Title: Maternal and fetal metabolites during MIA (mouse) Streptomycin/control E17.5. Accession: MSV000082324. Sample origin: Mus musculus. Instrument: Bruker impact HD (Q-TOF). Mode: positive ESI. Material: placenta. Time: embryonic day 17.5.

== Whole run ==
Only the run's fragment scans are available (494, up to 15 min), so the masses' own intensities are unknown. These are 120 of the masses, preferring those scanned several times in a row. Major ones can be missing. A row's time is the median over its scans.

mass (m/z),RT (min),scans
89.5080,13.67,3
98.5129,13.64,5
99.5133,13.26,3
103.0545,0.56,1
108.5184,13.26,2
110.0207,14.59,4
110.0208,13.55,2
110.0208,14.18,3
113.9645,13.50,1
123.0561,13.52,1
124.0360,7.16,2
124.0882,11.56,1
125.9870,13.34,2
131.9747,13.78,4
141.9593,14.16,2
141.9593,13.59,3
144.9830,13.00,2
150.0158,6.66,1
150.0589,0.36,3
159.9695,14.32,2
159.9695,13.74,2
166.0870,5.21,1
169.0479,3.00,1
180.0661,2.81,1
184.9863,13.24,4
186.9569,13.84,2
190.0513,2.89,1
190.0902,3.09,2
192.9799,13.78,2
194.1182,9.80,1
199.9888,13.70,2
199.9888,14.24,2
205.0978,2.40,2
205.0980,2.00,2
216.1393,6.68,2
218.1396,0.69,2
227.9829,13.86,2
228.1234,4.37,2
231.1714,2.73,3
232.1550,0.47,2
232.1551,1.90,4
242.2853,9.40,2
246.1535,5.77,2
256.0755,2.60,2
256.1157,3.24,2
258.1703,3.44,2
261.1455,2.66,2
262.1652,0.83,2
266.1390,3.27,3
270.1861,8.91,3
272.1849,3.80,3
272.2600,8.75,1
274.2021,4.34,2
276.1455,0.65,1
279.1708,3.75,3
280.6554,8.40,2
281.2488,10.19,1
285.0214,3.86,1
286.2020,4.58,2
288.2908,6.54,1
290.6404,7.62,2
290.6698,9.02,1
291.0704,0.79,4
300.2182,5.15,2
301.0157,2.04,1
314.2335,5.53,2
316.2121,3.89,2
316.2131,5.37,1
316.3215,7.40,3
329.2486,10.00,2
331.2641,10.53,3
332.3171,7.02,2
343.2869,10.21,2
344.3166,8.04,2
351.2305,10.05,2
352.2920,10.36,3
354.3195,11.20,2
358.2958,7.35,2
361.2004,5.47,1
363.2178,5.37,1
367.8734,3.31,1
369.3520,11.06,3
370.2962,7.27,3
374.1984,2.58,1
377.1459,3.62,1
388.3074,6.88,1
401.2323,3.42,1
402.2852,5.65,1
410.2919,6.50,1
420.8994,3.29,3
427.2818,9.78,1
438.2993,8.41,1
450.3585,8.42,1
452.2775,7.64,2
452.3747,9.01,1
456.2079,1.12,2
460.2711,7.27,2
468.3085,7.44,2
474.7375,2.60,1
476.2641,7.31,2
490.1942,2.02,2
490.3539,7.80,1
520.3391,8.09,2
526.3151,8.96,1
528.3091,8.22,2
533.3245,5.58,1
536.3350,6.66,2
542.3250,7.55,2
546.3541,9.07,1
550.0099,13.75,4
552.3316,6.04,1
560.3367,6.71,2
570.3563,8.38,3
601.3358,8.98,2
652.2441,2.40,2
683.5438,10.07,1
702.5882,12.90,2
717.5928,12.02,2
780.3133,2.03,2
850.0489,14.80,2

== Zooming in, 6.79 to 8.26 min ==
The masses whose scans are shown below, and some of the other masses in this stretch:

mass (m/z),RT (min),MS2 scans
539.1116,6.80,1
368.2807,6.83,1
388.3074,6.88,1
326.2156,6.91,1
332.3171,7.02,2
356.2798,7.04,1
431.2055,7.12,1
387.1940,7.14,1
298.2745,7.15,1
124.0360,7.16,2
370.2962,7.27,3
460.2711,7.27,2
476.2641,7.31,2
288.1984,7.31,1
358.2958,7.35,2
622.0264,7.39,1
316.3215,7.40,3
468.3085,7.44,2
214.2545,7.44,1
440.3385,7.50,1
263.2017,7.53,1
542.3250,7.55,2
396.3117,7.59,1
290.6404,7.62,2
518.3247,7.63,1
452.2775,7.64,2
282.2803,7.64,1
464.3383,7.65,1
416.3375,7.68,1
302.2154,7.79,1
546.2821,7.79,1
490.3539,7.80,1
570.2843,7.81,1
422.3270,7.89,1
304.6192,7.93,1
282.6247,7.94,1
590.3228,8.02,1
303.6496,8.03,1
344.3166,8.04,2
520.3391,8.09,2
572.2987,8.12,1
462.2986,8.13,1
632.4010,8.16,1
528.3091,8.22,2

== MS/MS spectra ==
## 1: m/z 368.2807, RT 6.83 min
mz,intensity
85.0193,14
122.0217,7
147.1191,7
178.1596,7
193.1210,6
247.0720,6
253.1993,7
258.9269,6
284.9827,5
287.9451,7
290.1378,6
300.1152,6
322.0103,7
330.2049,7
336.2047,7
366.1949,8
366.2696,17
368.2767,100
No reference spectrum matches. Formula: undetermined.

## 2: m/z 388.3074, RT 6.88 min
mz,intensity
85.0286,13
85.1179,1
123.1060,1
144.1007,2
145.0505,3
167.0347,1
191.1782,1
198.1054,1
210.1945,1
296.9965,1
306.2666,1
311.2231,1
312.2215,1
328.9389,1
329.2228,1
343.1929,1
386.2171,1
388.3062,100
Tentative composition C21H42NO5+. Confidence 0.55.
Assigned peaks: 85.0286 = C4H5O2+ | 145.0505 = C6H9O4+ | 306.2666 = C16H36NO4+ | 311.2231 = C18H31O4+ | 388.3062 = C21H42NO5+ (precursor)

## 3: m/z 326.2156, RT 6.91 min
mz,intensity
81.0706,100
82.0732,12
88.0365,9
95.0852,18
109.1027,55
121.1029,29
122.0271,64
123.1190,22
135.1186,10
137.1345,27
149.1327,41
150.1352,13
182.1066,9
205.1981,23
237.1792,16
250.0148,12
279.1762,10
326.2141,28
C18H32NO2S+; most likely C18H31NO2S as [M+H]+. No structure assigned. Confidence 0.99.
Assigned peaks: 81.0706 = C6H9+ | 95.0852 = C7H11+ | 109.1027 = C8H13+ | 121.1029 = C9H13+ | 122.0271 = C3H8NO2S+ | 135.1186 = C10H15+ | 137.1345 = C10H17+ | 149.1327 = C11H17+ | 326.2141 = C18H32NO2S+ (precursor)
Candidates for C18H31NO2S [M+H]+, with the chance of each: 30% S-farnesylcysteine, CC(C)=CCCC(C)=CCCC(C)=CCSCC(N)C(=O)O | 28% CC(C)=CCCC(C)=CCCC(C)=CCNC(CS)C(=O)O | 5% CC(C)=CCCC(C)=CCCC(C)=CCOC(=O)C(N)CS | 3% CC=C(C)CC(C=C(C)CCC=C(C)C)NC(CS)C(=O)O | 34% something else

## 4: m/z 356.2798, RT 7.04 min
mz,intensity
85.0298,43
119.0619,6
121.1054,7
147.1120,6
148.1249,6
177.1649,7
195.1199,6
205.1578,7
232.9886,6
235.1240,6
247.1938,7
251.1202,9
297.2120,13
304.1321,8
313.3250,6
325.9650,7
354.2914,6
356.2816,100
Tentative composition C20H38NO4+.

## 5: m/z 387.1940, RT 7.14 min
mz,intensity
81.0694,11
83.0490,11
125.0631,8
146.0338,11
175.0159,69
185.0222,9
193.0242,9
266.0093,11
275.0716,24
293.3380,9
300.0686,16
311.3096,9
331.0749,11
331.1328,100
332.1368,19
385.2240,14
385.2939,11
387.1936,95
Tentative composition C21H27N2O5+. Confidence 0.65.
Assigned peaks: 81.0694 = C6H9+ | 83.0490 = C5H7O+ | 193.0242 = C8H5N2O4+ | 331.1328 = C17H19N2O5+ | 387.1936 = C21H27N2O5+ (precursor)

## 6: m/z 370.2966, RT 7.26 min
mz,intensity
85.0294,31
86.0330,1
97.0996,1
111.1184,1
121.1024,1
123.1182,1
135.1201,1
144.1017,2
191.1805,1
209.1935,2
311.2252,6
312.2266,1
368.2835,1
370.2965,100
Level 3: CAR 14:1 | C21H39NO4 | [M+H]+.
Assigned peaks: 85.0294 = C4H5O2+ | 144.1017 = C7H14NO2+ | 191.1805 = C14H23+ | 311.2252 = C18H31O4+ | 370.2965 = C21H40NO4+ (precursor)

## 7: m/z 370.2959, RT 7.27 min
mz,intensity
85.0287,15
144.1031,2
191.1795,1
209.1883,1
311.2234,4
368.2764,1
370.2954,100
Lipid: CAR 14:1 (C21H39NO4, [M+H]+). The chain is known only by its carbons and double bonds.
Assigned peaks: 85.0287 = C4H5O2+ | 144.1031 = C7H14NO2+ | 191.1795 = C14H23+ | 311.2234 = C18H31O4+ | 370.2954 = C21H40NO4+ (precursor)

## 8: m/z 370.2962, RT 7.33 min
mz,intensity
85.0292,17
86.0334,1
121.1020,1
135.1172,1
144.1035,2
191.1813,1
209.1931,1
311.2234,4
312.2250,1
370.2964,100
Fragments are those of a acylcarnitine. Mass fits CAR 14:1, C21H39NO4, as [M+H]+.
Assigned peaks: 85.0292 = C4H5O2+ | 121.1020 = C9H13+ | 135.1172 = C10H15+ | 144.1035 = C7H14NO2+ | 191.1813 = C14H23+ | 311.2234 = C18H31O4+ | 370.2964 = C21H40NO4+ (precursor)

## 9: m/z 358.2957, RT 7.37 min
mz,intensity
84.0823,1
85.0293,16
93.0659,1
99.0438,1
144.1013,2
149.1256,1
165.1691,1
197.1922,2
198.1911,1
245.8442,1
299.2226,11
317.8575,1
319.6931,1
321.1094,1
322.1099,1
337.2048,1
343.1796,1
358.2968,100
[M+H]+ of CAR 13:0, C20H39NO4 (rule-based lipid annotation).
Assigned peaks: 84.0823 = C5H10N+ | 85.0293 = C4H5O2+ | 99.0438 = C5H7O2+ | 144.1013 = C7H14NO2+ | 197.1922 = C13H25O+ | 299.2226 = C17H31O4+ | 358.2968 = C20H40NO4+ (precursor)

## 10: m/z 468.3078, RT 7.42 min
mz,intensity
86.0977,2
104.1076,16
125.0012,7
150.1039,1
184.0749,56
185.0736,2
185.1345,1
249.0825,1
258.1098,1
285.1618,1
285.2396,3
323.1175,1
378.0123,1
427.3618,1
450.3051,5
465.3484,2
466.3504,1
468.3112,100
[M+H]+ of LPC 14:0, C22H46NO7P (rule-based lipid annotation).
Assigned peaks: 86.0977 = C5H12N+ | 104.1076 = C5H14NO+ | 125.0012 = C2H6O4P+ | 184.0749 = C5H15NO4P+ | 468.3112 = C22H47NO7P+ (precursor)

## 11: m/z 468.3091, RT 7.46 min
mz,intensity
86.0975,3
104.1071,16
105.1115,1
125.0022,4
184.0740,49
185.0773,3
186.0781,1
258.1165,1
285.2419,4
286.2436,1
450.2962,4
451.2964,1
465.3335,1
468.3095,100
lysophosphatidylcholine; LPC 14:0; C22H46NO7P; [M+H]+.
Assigned peaks: 86.0975 = C5H12N+ | 104.1071 = C5H14NO+ | 184.0740 = C5H15NO4P+ | 285.2419 = C17H33O3+ | 468.3095 = C22H47NO7P+ (precursor)

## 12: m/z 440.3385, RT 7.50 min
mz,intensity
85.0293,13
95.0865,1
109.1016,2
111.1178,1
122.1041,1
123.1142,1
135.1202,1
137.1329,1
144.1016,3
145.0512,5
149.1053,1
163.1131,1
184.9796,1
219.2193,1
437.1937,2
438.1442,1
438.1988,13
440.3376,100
Level 3: CAR 18:2;O | C25H45NO5 | [M+H]+.
Assigned peaks: 85.0293 = C4H5O2+ | 95.0865 = C7H11+ | 109.1016 = C8H13+ | 111.1178 = C8H15+ | 137.1329 = C10H17+ | 144.1016 = C7H14NO2+ | 145.0512 = C6H9O4+ | 163.1131 = C11H15O+ | 440.3376 = C25H46NO5+ (precursor)

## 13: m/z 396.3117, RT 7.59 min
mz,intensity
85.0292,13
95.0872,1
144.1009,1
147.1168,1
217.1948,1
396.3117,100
The ion is C23H42NO4+. Confidence 1.00. Likely class: Fatty Acyls.
Assigned peaks: 85.0292 = C4H5O2+ | 95.0872 = C7H11+ | 147.1168 = C11H15+ | 217.1948 = C16H25+ | 396.3117 = C23H42NO4+ (precursor)

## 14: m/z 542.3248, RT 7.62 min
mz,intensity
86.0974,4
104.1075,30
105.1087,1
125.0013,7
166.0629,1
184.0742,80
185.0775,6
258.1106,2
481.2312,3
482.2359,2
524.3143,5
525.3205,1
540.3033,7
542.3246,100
[M+H]+ of LPC 20:5, C28H48NO7P (rule-based lipid annotation). Double-bond position and branching are not determined.
Assigned peaks: 86.0974 = C5H12N+ | 104.1075 = C5H14NO+ | 125.0013 = C2H6O4P+ | 184.0742 = C5H15NO4P+ | 524.3143 = C28H47NO6P+ | 542.3246 = C28H49NO7P+ (precursor)

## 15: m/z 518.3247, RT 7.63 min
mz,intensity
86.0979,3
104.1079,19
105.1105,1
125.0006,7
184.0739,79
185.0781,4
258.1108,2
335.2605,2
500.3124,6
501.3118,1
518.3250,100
Lipid: LPC 18:3 (C26H48NO7P, [M+H]+).
Assigned peaks: 104.1079 = C5H14NO+ | 125.0006 = C2H6O4P+ | 184.0739 = C5H15NO4P+ | 500.3124 = C26H47NO6P+ | 518.3250 = C26H49NO7P+ (precursor)

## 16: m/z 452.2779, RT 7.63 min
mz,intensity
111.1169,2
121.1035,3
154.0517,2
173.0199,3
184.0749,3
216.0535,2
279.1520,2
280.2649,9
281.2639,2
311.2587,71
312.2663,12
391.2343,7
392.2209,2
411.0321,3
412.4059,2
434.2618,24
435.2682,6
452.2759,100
Lipid: LPE 16:1 (C21H42NO7P, [M+H]+). Double-bond position and branching are not determined.
Assigned peaks: 280.2649 = C18H34NO+ | 311.2587 = C19H35O3+ | 452.2759 = C21H43NO7P+ (precursor)

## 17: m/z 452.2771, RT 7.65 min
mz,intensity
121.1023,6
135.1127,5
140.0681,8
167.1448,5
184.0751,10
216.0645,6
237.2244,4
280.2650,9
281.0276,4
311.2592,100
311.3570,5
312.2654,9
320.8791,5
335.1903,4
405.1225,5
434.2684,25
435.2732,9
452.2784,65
The ion is C21H43NO7P+. Confidence 0.91. Likely class: Glycerophospholipids.
Assigned peaks: 121.1023 = C9H13+ | 167.1448 = C11H19O+ | 216.0645 = C5H15NO6P+ | 237.2244 = C16H29O+ | 280.2650 = C18H34NO+ | 311.2592 = C19H35O3+ | 434.2684 = C21H41NO6P+ | 452.2784 = C21H43NO7P+ (precursor)

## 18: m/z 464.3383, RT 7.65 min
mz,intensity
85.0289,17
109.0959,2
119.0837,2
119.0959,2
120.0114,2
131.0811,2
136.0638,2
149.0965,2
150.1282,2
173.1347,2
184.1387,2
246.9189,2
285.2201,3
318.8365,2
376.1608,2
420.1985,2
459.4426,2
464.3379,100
Tentative composition C27H46NO5+.

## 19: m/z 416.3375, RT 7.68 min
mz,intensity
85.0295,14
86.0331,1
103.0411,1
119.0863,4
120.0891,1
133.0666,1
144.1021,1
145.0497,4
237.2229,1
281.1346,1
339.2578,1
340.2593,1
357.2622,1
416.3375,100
Level 3: CAR 16:0;O | C23H45NO5 | [M+H]+.
Assigned peaks: 85.0295 = C4H5O2+ | 119.0863 = C9H11+ | 133.0666 = C9H9O+ | 144.1021 = C7H14NO2+ | 145.0497 = C6H9O4+ | 237.2229 = C16H29O+ | 416.3375 = C23H46NO5+ (precursor)

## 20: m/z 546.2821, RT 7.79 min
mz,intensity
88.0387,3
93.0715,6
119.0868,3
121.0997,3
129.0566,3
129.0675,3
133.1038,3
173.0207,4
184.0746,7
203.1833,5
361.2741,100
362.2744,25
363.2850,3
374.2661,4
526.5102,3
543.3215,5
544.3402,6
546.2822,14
The ion is C26H45NO9P+. Confidence 0.99. Likely class: Glycerophospholipids.
Assigned peaks: 93.0715 = C7H9+ | 184.0746 = C5H15NO4P+ | 361.2741 = C23H37O3+ | 546.2822 = C26H45NO9P+ (precursor)

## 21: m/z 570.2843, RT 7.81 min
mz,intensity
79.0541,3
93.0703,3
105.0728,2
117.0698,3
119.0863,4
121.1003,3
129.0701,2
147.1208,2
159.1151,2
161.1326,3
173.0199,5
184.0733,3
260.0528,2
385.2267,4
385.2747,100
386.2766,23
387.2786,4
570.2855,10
The ion is C28H45NO9P+. Confidence 1.00. Likely class: Glycerophospholipids.

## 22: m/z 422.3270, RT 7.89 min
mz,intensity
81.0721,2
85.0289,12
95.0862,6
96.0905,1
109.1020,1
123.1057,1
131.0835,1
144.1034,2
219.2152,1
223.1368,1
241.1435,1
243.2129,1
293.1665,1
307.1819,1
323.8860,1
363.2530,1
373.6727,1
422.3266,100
Lipid: CAR 18:3 (C25H43NO4, [M+H]+).
Assigned peaks: 85.0289 = C4H5O2+ | 95.0862 = C7H11+ | 109.1020 = C8H13+ | 144.1034 = C7H14NO2+ | 241.1435 = C13H21O4+ | 243.2129 = C18H27+ | 363.2530 = C22H35O4+ | 422.3266 = C25H44NO4+ (precursor)

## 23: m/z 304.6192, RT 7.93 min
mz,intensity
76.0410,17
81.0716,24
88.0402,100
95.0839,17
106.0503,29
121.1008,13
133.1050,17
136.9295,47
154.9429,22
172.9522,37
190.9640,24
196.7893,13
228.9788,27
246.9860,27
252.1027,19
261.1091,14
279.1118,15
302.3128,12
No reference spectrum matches. Formula: undetermined. By mass alone: 88.0402 C3H6NO2+, 81.0716 C6H9+, 76.0410 C2H6NO2+.

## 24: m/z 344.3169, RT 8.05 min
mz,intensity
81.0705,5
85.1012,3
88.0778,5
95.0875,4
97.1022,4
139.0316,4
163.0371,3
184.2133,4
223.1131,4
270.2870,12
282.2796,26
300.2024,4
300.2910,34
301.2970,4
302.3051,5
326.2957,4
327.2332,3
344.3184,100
The ion is C20H42NO3+. Confidence 0.92.
Assigned peaks: 81.0705 = C6H9+ | 85.1012 = C6H13+ | 97.1022 = C7H13+ | 282.2796 = C18H36NO+ | 300.2910 = C18H38NO2+ | 302.3051 = C18H40NO2+ | 344.3184 = C20H42NO3+ (precursor)

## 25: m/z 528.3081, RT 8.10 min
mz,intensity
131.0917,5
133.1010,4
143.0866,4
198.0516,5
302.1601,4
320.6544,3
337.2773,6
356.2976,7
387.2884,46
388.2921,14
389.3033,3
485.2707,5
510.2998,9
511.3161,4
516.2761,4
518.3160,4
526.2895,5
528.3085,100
Probably LPE 22:5, C27H46NO7P, as [M+H]+. Confidence 0.74.
Assigned peaks: 133.1010 = C10H13+ | 143.0866 = C11H11+ | 337.2773 = C21H37O3+ | 356.2976 = C24H38NO+ | 387.2884 = C25H39O3+ | 485.2707 = C25H42O7P+ | 510.2998 = C27H45NO6P+ | 528.3085 = C27H47NO7P+ (precursor)

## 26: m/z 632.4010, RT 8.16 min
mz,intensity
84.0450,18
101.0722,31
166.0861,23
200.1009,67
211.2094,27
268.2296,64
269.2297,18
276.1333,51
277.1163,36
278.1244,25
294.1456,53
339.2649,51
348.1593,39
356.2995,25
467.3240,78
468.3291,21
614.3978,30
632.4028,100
Tentative composition C33H54N5O7+. Confidence 0.55.
Assigned peaks: 84.0450 = C4H6NO+ | 101.0722 = C4H9N2O+ | 268.2296 = C16H30NO2+ | 269.2297 = C20H29+ | 277.1163 = C9H17N4O6+ | 294.1456 = C14H20N3O4+ | 348.1593 = C17H22N3O5+ | 356.2995 = C24H38NO+ | 467.3240 = C24H43N4O5+ | 614.3978 = C33H52N5O6+ | 632.4028 = C33H54N5O7+ (precursor)
Candidates for C33H53N5O7 [M+H]+, with the chance of each: 20% CCCCCCCCCCCCCC(=O)NCC(=O)NC(C)C(=O)NC(CCC(N)=O)C(=O)NC(Cc1ccccc1)C(=O)O | 80% something else

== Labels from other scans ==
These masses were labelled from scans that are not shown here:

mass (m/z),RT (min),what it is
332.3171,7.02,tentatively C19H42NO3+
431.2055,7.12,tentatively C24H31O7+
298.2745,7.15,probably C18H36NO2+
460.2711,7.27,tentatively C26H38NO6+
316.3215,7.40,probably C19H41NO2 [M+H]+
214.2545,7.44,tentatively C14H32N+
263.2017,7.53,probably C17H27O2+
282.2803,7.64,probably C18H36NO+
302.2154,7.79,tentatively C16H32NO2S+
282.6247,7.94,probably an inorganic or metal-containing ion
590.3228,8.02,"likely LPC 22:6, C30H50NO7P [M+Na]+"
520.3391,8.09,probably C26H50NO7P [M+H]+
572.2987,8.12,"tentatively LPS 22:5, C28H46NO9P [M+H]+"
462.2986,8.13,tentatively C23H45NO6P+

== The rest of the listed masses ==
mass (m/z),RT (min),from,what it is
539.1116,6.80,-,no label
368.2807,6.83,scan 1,no label
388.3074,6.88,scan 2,tentatively C21H42NO5+
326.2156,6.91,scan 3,probably C18H31NO2S [M+H]+
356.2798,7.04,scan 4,tentatively C20H38NO4+
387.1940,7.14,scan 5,tentatively C21H27N2O5+
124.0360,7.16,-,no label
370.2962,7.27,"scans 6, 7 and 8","CAR 14:1, C21H39NO4 [M+H]+"
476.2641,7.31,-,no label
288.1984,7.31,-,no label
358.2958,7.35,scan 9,"CAR 13:0, C20H39NO4 [M+H]+"
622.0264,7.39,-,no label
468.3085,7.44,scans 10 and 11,"LPC 14:0, C22H46NO7P [M+H]+"
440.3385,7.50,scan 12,"CAR 18:2;O, C25H45NO5 [M+H]+"
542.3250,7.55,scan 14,"LPC 20:5, C28H48NO7P [M+H]+"
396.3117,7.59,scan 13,C23H42NO4+
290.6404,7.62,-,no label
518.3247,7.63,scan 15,"LPC 18:3, C26H48NO7P [M+H]+"
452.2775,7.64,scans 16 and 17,"LPE 16:1, C21H42NO7P [M+H]+"
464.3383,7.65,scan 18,tentatively C27H46NO5+
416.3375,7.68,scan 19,"CAR 16:0;O, C23H45NO5 [M+H]+"
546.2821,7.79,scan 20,C26H45NO9P+
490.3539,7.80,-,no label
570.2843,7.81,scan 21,C28H45NO9P+
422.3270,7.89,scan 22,"CAR 18:3, C25H43NO4 [M+H]+"
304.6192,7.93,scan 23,no label
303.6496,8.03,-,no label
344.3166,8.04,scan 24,C20H42NO3+
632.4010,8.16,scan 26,tentatively C33H54N5O7+
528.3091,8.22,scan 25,"likely LPE 22:5, C27H46NO7P [M+H]+"